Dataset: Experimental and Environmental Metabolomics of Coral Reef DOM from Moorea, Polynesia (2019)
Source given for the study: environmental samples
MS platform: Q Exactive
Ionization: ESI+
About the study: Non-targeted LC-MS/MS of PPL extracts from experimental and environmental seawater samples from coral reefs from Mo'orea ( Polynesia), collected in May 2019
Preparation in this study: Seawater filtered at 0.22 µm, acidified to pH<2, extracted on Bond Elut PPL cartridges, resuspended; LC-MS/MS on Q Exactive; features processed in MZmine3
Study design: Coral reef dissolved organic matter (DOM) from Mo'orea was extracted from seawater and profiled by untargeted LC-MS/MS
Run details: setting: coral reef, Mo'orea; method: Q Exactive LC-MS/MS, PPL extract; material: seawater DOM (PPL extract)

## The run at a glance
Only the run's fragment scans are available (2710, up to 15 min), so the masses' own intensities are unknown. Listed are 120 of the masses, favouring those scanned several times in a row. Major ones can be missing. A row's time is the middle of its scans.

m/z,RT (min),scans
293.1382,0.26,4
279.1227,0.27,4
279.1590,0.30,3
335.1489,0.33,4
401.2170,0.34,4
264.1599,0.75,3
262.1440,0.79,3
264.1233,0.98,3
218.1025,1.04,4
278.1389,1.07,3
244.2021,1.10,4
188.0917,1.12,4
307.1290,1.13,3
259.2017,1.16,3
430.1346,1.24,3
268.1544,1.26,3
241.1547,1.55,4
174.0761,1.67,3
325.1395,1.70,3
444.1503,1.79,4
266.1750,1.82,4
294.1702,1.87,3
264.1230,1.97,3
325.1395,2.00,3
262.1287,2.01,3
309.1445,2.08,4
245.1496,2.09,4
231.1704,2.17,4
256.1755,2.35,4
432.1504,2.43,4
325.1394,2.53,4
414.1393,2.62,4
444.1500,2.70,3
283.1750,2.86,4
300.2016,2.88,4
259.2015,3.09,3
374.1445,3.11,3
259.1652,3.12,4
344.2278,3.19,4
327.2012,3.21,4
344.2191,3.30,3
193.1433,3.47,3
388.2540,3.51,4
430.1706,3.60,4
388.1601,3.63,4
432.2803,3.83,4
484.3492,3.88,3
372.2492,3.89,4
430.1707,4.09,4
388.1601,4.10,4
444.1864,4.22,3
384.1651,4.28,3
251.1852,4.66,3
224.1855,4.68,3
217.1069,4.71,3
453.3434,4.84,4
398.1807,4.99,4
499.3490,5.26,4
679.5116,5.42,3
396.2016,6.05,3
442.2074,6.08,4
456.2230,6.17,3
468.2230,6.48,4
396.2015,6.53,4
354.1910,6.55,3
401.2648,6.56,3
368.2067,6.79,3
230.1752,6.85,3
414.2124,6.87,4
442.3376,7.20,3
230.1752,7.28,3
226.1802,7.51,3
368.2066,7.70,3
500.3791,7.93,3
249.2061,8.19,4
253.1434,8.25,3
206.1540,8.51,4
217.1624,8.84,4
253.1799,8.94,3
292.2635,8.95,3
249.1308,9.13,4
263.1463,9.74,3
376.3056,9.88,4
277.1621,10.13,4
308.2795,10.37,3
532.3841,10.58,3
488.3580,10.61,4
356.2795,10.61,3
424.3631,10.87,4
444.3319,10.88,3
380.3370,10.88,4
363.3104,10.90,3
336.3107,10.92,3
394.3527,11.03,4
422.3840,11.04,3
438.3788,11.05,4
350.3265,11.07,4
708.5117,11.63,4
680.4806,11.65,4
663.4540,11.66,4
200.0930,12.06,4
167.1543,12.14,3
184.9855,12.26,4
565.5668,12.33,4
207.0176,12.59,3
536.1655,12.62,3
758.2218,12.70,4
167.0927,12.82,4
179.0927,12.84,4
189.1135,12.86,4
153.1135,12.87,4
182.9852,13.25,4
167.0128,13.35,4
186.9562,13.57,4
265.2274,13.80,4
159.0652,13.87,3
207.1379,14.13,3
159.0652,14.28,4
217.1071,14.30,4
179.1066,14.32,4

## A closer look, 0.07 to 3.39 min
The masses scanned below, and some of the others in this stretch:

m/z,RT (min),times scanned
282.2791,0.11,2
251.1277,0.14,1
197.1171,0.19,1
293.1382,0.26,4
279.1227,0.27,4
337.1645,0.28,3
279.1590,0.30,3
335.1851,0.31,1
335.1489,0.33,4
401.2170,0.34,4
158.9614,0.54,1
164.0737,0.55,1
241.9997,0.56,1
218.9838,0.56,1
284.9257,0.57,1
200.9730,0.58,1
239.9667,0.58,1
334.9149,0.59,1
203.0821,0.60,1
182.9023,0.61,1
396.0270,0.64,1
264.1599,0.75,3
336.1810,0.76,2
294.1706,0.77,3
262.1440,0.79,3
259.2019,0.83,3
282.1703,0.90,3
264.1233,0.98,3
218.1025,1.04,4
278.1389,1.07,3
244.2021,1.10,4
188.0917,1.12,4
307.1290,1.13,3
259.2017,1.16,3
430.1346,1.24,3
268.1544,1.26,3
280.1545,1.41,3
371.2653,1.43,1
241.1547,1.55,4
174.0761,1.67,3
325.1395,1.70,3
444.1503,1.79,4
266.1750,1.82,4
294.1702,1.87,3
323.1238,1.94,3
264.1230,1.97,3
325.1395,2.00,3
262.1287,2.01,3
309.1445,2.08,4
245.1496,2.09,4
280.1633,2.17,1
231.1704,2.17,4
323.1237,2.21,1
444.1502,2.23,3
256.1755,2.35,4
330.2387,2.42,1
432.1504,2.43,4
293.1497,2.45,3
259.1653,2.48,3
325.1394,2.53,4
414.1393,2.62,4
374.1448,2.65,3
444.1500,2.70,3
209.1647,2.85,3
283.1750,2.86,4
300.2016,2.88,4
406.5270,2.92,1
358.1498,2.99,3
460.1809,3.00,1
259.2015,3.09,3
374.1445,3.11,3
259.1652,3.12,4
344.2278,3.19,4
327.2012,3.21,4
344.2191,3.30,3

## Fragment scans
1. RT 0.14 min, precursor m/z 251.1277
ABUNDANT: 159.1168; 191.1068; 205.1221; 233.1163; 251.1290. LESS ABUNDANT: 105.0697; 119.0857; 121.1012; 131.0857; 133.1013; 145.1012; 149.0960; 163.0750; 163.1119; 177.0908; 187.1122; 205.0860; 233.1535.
Ion C14H19O4+, likely [M+H]+ of C14H18O4; structure open.
Peak assignments: m/z 251.1290 C14H19O4+ precursor; m/z 205.1221 C13H17O2+ (loss of CH2O2); m/z 205.0860 C12H13O3+ (loss of C2H6O); m/z 191.1068 C12H15O2+ (loss of C2H4O2); m/z 187.1122 C13H15O+ (loss of CH2O2 + H2O); m/z 177.0908 C11H13O2+ (loss of C3H6O2); m/z 163.1119 C11H15O+ (loss of C3H4O3); m/z 163.0750 C10H11O2+ (loss of C4H8O2); m/z 159.1168 C12H15+ (loss of C2H4O4); m/z 149.0960 C10H13O+; m/z 145.1012 C11H13+; m/z 133.1013 C10H13+; m/z 131.0857 C10H11+; m/z 121.1012 C9H13+; m/z 119.0857 C9H11+; m/z 105.0697 C8H9+

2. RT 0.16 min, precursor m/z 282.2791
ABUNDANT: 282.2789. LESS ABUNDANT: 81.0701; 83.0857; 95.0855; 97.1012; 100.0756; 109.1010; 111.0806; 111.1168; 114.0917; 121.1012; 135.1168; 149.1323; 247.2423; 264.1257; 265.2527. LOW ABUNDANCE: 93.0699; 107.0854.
A weak lead: FA 18:1 amide, C18H35NO, [M+H]+.
Peak assignments: m/z 282.2789 C18H36NO+ precursor; m/z 265.2527 C18H33O+ (loss of NH3); m/z 247.2423 C18H31+ (loss of H2O + NH3); m/z 149.1323 C11H17+; m/z 135.1168 C10H15+; m/z 121.1012 C9H13+; m/z 114.0917 C6H12NO+; m/z 111.1168 C8H15+; m/z 111.0806 C7H11O+; m/z 109.1010 C8H13+; m/z 107.0854 C8H11+; m/z 100.0756 C5H10NO+; m/z 97.1012 C7H13+; m/z 95.0855 C7H11+; m/z 93.0699 C7H9+; m/z 83.0857 C6H11+; m/z 81.0701 C6H9+

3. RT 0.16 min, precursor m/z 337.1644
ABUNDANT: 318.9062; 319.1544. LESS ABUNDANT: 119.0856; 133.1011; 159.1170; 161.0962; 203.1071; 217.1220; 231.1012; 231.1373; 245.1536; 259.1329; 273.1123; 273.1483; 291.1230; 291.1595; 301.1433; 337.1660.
Ion C18H25O6+, likely [M+H]+ of C18H24O6; structure open.
Peak assignments: m/z 337.1660 C18H25O6+ precursor; m/z 319.1544 C18H23O5+ (loss of H2O); m/z 301.1433 C18H21O4+ (loss of 2 H2O); m/z 291.1595 C17H23O4+ (loss of CH2O2); m/z 291.1230 C16H19O5+ (loss of C2H6O); m/z 273.1483 C17H21O3+ (loss of CH2O2 + H2O); m/z 273.1123 C16H17O4+; m/z 259.1329 C16H19O3+ (loss of C2H6O3); m/z 245.1536 C16H21O2+ (loss of C2H4O4); m/z 231.1373 C15H19O2+; m/z 231.1012 C14H15O3+; m/z 217.1220 C14H17O2+; m/z 203.1071 C13H15O2+; m/z 161.0962 C11H13O+; m/z 159.1170 C12H15+; m/z 133.1011 C10H13+; m/z 119.0856 C9H11+

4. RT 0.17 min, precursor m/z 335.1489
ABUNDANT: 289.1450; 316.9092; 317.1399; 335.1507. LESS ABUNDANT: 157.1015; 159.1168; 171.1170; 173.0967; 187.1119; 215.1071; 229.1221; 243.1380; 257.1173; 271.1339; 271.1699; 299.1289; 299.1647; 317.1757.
Ion C18H23O6+, likely [M+H]+ of C18H22O6; structure open.
Peak assignments: m/z 335.1507 C18H23O6+ precursor; m/z 271.1339 C17H19O3+ (loss of CH2O2 + H2O); m/z 257.1173 C16H17O3+ (loss of C2H6O3); m/z 243.1380 C16H19O2+ (loss of C2H4O4); m/z 229.1221 C15H17O2+; m/z 215.1071 C14H15O2+; m/z 187.1119 C13H15O+; m/z 173.0967 C12H13O+; m/z 171.1170 C13H15+; m/z 159.1168 C12H15+; m/z 157.1015 C12H13+

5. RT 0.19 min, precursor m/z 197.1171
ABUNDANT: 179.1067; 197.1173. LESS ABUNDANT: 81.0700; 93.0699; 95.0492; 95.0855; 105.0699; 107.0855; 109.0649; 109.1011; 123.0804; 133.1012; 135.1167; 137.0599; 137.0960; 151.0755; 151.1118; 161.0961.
[M+H]+ of C11H16O3; probably Loliolide, CC1(C)CC(O)CC2(C)OC(=O)C=C12 or a near isomer.
Peak assignments: m/z 197.1173 C11H17O3+ precursor; m/z 179.1067 C11H15O2+ (loss of H2O); m/z 161.0961 C11H13O+ (loss of 2 H2O); m/z 151.1118 C10H15O+ (loss of CH2O2); m/z 151.0755 C9H11O2+ (loss of C2H6O); m/z 137.0960 C9H13O+ (loss of C2H4O2); m/z 137.0599 C8H9O2+ (loss of C3H8O); m/z 135.1167 C10H15+ (loss of CH2O3); m/z 133.1012 C10H13+ (loss of CH2O2 + H2O); m/z 123.0804 C8H11O+ (loss of C3H6O2); m/z 109.1011 C8H13+ (loss of C3H4O3); m/z 109.0649 C7H9O+ (loss of C4H8O2); m/z 107.0855 C8H11+ (loss of C3H6O3); m/z 105.0699 C8H9+ (loss of C3H8O3); m/z 95.0855 C7H11+; m/z 95.0492 C6H7O+; m/z 93.0699 C7H9+; m/z 81.0700 C6H9+
Structure candidates for C11H16O3 [M+H]+, most likely first: Loliolide, CC1(C)CC(O)CC2(C)OC(=O)C=C12, p=0.41; something else, p=0.59

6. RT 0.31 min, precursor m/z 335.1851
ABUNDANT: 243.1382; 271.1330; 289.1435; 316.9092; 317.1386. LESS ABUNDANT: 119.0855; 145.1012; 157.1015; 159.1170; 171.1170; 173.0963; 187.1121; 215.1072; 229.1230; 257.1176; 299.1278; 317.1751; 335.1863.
Composition C19H27O5+; not identified further.
Peak assignments: m/z 335.1863 C19H27O5+ precursor; m/z 317.1751 C19H25O4+ (loss of H2O); m/z 289.1435 C17H21O4+ (loss of C2H6O); m/z 271.1330 C17H19O3+; m/z 257.1176 C16H17O3+; m/z 243.1382 C16H19O2+ (loss of C3H8O3); m/z 229.1230 C15H17O2+; m/z 215.1072 C14H15O2+; m/z 187.1121 C13H15O+; m/z 173.0963 C12H13O+; m/z 171.1170 C13H15+; m/z 159.1170 C12H15+; m/z 157.1015 C12H13+; m/z 145.1012 C11H13+; m/z 119.0855 C9H11+

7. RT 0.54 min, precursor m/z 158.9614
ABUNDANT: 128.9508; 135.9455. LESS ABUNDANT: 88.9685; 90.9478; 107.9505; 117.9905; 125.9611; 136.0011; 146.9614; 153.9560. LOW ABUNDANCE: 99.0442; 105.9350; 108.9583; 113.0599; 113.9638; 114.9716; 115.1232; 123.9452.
Likely salt cluster ion.

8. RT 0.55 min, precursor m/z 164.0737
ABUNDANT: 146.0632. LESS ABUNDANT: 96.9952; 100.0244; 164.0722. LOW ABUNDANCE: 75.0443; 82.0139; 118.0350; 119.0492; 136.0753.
Ion formula probably C6H14NO2S+. This ion alone may not settle the call.
Peak assignments: m/z 164.0722 C6H14NO2S+ precursor; m/z 146.0632 C6H12NOS+ (loss of H2O)

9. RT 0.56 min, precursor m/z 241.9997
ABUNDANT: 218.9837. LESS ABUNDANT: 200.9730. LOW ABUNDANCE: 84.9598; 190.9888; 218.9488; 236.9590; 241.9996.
Likely inorganic or metal-containing ion.

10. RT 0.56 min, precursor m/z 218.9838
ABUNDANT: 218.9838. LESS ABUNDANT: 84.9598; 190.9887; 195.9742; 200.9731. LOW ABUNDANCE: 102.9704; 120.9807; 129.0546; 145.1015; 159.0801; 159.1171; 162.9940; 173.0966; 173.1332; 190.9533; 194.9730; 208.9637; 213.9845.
Likely inorganic or metal-containing ion.

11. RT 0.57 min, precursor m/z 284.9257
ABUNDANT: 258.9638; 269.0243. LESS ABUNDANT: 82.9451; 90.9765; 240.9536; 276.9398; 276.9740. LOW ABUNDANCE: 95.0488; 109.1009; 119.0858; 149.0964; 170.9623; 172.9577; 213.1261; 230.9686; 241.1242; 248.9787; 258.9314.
No confident match or formula.

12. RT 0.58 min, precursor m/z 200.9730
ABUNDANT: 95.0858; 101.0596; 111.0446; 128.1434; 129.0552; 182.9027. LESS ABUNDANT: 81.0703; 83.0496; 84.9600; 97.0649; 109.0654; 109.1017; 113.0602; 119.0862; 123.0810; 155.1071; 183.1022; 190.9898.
No confident match or formula.

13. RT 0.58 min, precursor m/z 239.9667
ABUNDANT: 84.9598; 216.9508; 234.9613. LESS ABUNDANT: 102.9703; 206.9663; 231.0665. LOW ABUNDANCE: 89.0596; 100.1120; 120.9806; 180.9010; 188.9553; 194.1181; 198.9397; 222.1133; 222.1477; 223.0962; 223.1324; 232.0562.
Likely inorganic or metal-containing ion.

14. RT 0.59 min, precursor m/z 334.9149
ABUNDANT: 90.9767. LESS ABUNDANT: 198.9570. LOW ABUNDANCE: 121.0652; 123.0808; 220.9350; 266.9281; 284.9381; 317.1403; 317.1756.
Likely inorganic or metal-containing ion.

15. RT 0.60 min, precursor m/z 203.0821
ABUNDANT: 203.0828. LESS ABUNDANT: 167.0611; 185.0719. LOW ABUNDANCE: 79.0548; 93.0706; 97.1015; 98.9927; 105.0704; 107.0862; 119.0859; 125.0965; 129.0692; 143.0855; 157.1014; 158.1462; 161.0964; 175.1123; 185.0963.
Ion C6H16N2NaO2S+, likely [M+Na]+ of C6H16N2O2S; structure open. This ion alone may not settle the call.
Peak assignments: m/z 203.0828 C6H16N2NaO2S+ precursor; m/z 185.0719 C6H14N2NaOS+ (loss of H2O); m/z 79.0548 C6H7+

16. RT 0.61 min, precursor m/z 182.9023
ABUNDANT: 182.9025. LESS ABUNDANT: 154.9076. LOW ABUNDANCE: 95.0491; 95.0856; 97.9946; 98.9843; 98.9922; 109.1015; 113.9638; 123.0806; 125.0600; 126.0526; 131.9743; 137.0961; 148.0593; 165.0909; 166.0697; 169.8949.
Likely inorganic or metal-containing ion. A better scan would help confirm this.

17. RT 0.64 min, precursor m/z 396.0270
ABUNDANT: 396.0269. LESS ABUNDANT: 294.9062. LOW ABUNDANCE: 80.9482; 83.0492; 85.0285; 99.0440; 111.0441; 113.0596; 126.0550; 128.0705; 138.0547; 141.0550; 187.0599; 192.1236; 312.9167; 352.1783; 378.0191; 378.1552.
By mass alone: 141.0550 C7H9O3+, 138.0547 C7H8NO2+, 126.0550 C6H8NO2+, 113.0596 C6H9O2+, 111.0441 C6H7O2+, 99.0440 C5H7O2+.

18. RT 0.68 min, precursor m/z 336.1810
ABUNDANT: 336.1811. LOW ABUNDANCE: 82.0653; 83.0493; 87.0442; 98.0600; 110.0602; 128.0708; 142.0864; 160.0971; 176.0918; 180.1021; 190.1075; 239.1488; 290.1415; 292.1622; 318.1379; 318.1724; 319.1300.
Ion formula probably C18H26NO5+.
Peak assignments: m/z 336.1811 C18H26NO5+ precursor; m/z 190.1075 C8H16NO4+; m/z 180.1021 C10H14NO2+; m/z 176.0918 C7H14NO4+; m/z 160.0971 C7H14NO3+; m/z 142.0864 C7H12NO2+; m/z 128.0708 C6H10NO2+; m/z 110.0602 C6H8NO+; m/z 98.0600 C5H8NO+; m/z 87.0442 C4H7O2+; m/z 83.0493 C5H7O+; m/z 82.0653 C5H8N+

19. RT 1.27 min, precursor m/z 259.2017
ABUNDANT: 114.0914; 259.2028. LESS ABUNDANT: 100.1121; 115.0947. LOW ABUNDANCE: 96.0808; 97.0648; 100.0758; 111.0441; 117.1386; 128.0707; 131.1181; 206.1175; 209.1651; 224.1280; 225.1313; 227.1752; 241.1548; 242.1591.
[M+H]+ of C13H26N2O3; a weak lead is 7-(6-aminohexylamino)-7-oxoheptanoic acid, NCCCCCCNC(=O)CCCCCC(=O)O or something close to it.
Peak assignments: m/z 259.2028 C13H27N2O3+ precursor; m/z 227.1752 C12H23N2O2+ (loss of CH4O); m/z 209.1651 C12H21N2O+; m/z 128.0707 C6H10NO2+; m/z 117.1386 C6H17N2+; m/z 114.0914 C6H12NO+; m/z 111.0441 C6H7O2+; m/z 100.1121 C6H14N+; m/z 96.0808 C6H10N+

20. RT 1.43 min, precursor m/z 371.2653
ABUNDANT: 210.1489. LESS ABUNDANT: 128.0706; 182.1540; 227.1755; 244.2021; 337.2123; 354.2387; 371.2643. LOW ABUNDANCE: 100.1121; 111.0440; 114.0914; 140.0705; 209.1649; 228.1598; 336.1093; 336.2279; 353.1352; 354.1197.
[M+H]+ of C18H34N4O4, probably N'-[6-[(6-amino-6-oxohexanoyl)amino]hexyl]hexanediamide, NC(=O)CCCCC(=O)NCCCCCCNC(=O)CCCCC(N)=O.
Peak assignments: m/z 371.2643 C18H35N4O4+ precursor; m/z 354.2387 C18H32N3O4+ (loss of NH3); m/z 336.2279 C18H30N3O3+ (loss of H2O + NH3); m/z 244.2021 C12H26N3O2+; m/z 228.1598 C12H22NO3+; m/z 227.1755 C12H23N2O2+; m/z 210.1489 C12H20NO2+; m/z 209.1649 C12H21N2O+; m/z 182.1540 C11H20NO+; m/z 140.0705 C7H10NO2+; m/z 128.0706 C6H10NO2+; m/z 114.0914 C6H12NO+; m/z 111.0440 C6H7O2+; m/z 100.1121 C6H14N+
Structure candidates for C18H34N4O4 [M+H]+, most likely first: N'-[6-[(6-amino-6-oxohexanoyl)amino]hexyl]hexanediamide, NC(=O)CCCCC(=O)NCCCCCCNC(=O)CCCCC(N)=O, p=0.75; something else, p=0.25

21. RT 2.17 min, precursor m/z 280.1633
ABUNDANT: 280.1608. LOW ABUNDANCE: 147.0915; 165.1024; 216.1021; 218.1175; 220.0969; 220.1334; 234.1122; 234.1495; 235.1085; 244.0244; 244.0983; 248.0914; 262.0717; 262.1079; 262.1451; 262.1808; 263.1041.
Unassigned.

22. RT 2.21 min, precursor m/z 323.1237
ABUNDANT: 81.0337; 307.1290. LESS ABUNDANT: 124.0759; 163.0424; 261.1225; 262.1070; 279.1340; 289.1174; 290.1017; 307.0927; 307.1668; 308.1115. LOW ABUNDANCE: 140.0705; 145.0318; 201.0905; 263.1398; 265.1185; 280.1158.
Ion formula probably C15H19N2O6+.
Peak assignments: m/z 307.0927 C14H15N2O6+ (loss of CH4); m/z 279.1340 C14H19N2O4+ (loss of CO2); m/z 265.1185 C13H17N2O4+ (loss of C2H2O2); m/z 262.1070 C14H16NO4+ (loss of CH3NO2); m/z 261.1225 C14H17N2O3+ (loss of CH2O3); m/z 201.0905 C13H13O2+; m/z 140.0705 C7H10NO2+; m/z 124.0759 C7H10NO+; m/z 81.0337 C5H5O+

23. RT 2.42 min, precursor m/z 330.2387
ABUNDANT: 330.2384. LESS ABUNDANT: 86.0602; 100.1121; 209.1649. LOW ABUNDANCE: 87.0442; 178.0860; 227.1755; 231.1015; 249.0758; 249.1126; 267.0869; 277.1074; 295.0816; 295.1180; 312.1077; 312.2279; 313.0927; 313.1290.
Ion C16H32N3O4+, likely [M+H]+ of C16H31N3O4; structure open. A better scan would help confirm this.
Peak assignments: m/z 330.2384 C16H32N3O4+ precursor; m/z 312.2279 C16H30N3O3+ (loss of H2O); m/z 227.1755 C12H23N2O2+; m/z 209.1649 C12H21N2O+; m/z 178.0860 C10H12NO2+; m/z 100.1121 C6H14N+; m/z 87.0442 C4H7O2+; m/z 86.0602 C4H8NO+

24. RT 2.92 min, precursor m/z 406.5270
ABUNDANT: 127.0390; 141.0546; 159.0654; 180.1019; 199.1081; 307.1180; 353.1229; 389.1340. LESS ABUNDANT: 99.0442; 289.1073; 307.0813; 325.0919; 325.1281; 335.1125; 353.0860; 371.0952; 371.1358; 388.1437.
By mass alone: 159.0654 C7H11O4+, 141.0546 C7H9O3+, 127.0390 C6H7O3+, 99.0442 C5H7O2+.

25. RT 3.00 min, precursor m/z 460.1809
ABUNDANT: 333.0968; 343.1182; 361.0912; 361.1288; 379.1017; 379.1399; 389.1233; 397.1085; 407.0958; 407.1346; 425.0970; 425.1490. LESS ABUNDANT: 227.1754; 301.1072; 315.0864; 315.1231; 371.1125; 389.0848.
Ion formula probably C20H30NO11+. Class: Prenol lipids.
Peak assignments: m/z 407.1346 C20H23O9+ (loss of 2 H2O + NH3); m/z 389.1233 C20H21O8+; m/z 379.1399 C19H23O8+; m/z 379.1017 C18H19O9+; m/z 371.1125 C20H19O7+; m/z 361.1288 C19H21O7+; m/z 361.0912 C18H17O8+; m/z 343.1182 C19H19O6+; m/z 333.0968 C17H17O7+; m/z 315.1231 C18H19O5+; m/z 315.0864 C17H15O6+; m/z 301.1072 C17H17O5+

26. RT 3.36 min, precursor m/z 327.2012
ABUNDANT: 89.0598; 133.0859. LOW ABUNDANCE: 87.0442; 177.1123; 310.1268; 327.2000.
[M+H]+ of C14H30O8; probably heptaethylene glycol, OCCOCCOCCOCCOCCOCCOCCO or a near isomer.
Peak assignments: m/z 327.2000 C14H31O8+ precursor; m/z 177.1123 C8H17O4+; m/z 133.0859 C6H13O3+; m/z 89.0598 C4H9O2+
Structure candidates for C14H30O8 [M+H]+, most likely first: heptaethylene glycol, OCCOCCOCCOCCOCCOCCOCCO, p=0.14; something else, p=0.86

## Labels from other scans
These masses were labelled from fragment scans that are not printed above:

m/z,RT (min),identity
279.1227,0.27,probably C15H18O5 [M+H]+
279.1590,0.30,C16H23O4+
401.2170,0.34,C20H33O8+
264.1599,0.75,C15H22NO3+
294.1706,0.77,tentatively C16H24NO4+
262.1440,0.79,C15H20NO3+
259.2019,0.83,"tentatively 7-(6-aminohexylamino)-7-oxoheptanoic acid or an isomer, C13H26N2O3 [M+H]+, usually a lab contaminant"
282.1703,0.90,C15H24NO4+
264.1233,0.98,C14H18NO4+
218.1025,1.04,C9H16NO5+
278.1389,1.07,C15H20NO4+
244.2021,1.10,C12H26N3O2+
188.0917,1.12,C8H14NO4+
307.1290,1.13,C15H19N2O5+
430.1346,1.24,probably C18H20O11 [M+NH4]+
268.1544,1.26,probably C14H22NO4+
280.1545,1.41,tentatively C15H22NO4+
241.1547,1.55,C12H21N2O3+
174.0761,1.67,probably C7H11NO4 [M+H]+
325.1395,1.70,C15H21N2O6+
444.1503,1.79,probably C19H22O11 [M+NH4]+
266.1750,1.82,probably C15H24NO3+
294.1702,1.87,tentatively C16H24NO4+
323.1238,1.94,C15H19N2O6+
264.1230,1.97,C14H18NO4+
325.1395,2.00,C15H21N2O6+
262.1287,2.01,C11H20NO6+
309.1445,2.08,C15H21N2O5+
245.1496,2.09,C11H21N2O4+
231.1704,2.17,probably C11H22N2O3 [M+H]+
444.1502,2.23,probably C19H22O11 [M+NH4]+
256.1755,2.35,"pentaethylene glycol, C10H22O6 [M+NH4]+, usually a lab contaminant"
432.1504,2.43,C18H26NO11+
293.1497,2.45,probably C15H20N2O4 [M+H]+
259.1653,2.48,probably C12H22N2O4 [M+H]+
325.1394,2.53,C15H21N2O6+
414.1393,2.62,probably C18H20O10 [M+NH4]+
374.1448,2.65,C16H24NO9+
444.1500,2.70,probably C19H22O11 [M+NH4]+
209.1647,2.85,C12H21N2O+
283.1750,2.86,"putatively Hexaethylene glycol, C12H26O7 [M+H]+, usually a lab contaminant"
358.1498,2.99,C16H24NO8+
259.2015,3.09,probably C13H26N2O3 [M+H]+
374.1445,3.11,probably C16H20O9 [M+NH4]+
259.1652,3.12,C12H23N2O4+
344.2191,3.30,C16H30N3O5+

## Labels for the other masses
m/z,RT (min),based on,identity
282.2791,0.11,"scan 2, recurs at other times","tentatively FA 18:1 amide, C18H35NO [M+H]+, usually a lab contaminant (perhaps background, or a peak's tail)"
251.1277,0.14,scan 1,probably C14H18O4 [M+H]+
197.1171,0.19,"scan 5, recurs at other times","likely Loliolide or an isomer, C11H16O3 [M+H]+ (perhaps background, or a peak's tail)"
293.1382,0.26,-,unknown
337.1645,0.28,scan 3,probably C18H24O6 [M+H]+
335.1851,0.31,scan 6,C19H27O5+
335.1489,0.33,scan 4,probably C18H22O6 [M+H]+
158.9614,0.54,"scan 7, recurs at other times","probably a salt cluster ion (perhaps background, or a peak's tail)"
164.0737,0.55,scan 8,tentatively C6H14NO2S+
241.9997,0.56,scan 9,probably an inorganic or metal-containing ion
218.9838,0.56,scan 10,probably an inorganic or metal-containing ion
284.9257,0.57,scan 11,unknown
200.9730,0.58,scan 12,unknown
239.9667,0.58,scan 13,probably an inorganic or metal-containing ion
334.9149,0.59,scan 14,probably an inorganic or metal-containing ion
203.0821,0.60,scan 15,probably C6H16N2O2S [M+Na]+
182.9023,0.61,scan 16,probably an inorganic or metal-containing ion
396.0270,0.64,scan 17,unknown
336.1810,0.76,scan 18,tentatively C18H26NO5+
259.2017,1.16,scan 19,"tentatively 7-(6-aminohexylamino)-7-oxoheptanoic acid or an isomer, C13H26N2O3 [M+H]+, usually a lab contaminant"
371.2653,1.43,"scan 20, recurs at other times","likely N'-[6-[(6-amino-6-oxohexanoyl)amino]hexyl]hexanediamide, C18H34N4O4 [M+H]+, usually a lab contaminant (perhaps background, or a peak's tail)"
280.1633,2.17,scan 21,unknown
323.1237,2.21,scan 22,tentatively C15H19N2O6+
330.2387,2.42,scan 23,probably C16H31N3O4 [M+H]+
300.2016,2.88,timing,"probably [M+NH4]+ of the molecule that gives 283.1750 (putatively Hexaethylene glycol), usually a lab contaminant"
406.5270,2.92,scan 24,unknown
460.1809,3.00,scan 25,tentatively C20H30NO11+
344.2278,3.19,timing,"probably [M+NH4]+ of the molecule that gives 327.2012 (likely heptaethylene glycol or an isomer), usually a lab contaminant"
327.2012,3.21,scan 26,"likely heptaethylene glycol or an isomer, C14H30O8 [M+H]+, usually a lab contaminant"

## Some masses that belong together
- At 2.86 min, 2 masses probably come from one molecule, putatively Hexaethylene glycol (C12H26O7), usually a lab contaminant: 283.1750 [M+H]+ and 300.2016 [M+NH4]+.
- At 3.21 min, 2 masses probably come from one molecule, likely heptaethylene glycol or an isomer (C14H30O8), usually a lab contaminant: 327.2012 [M+H]+ and 344.2278 [M+NH4]+.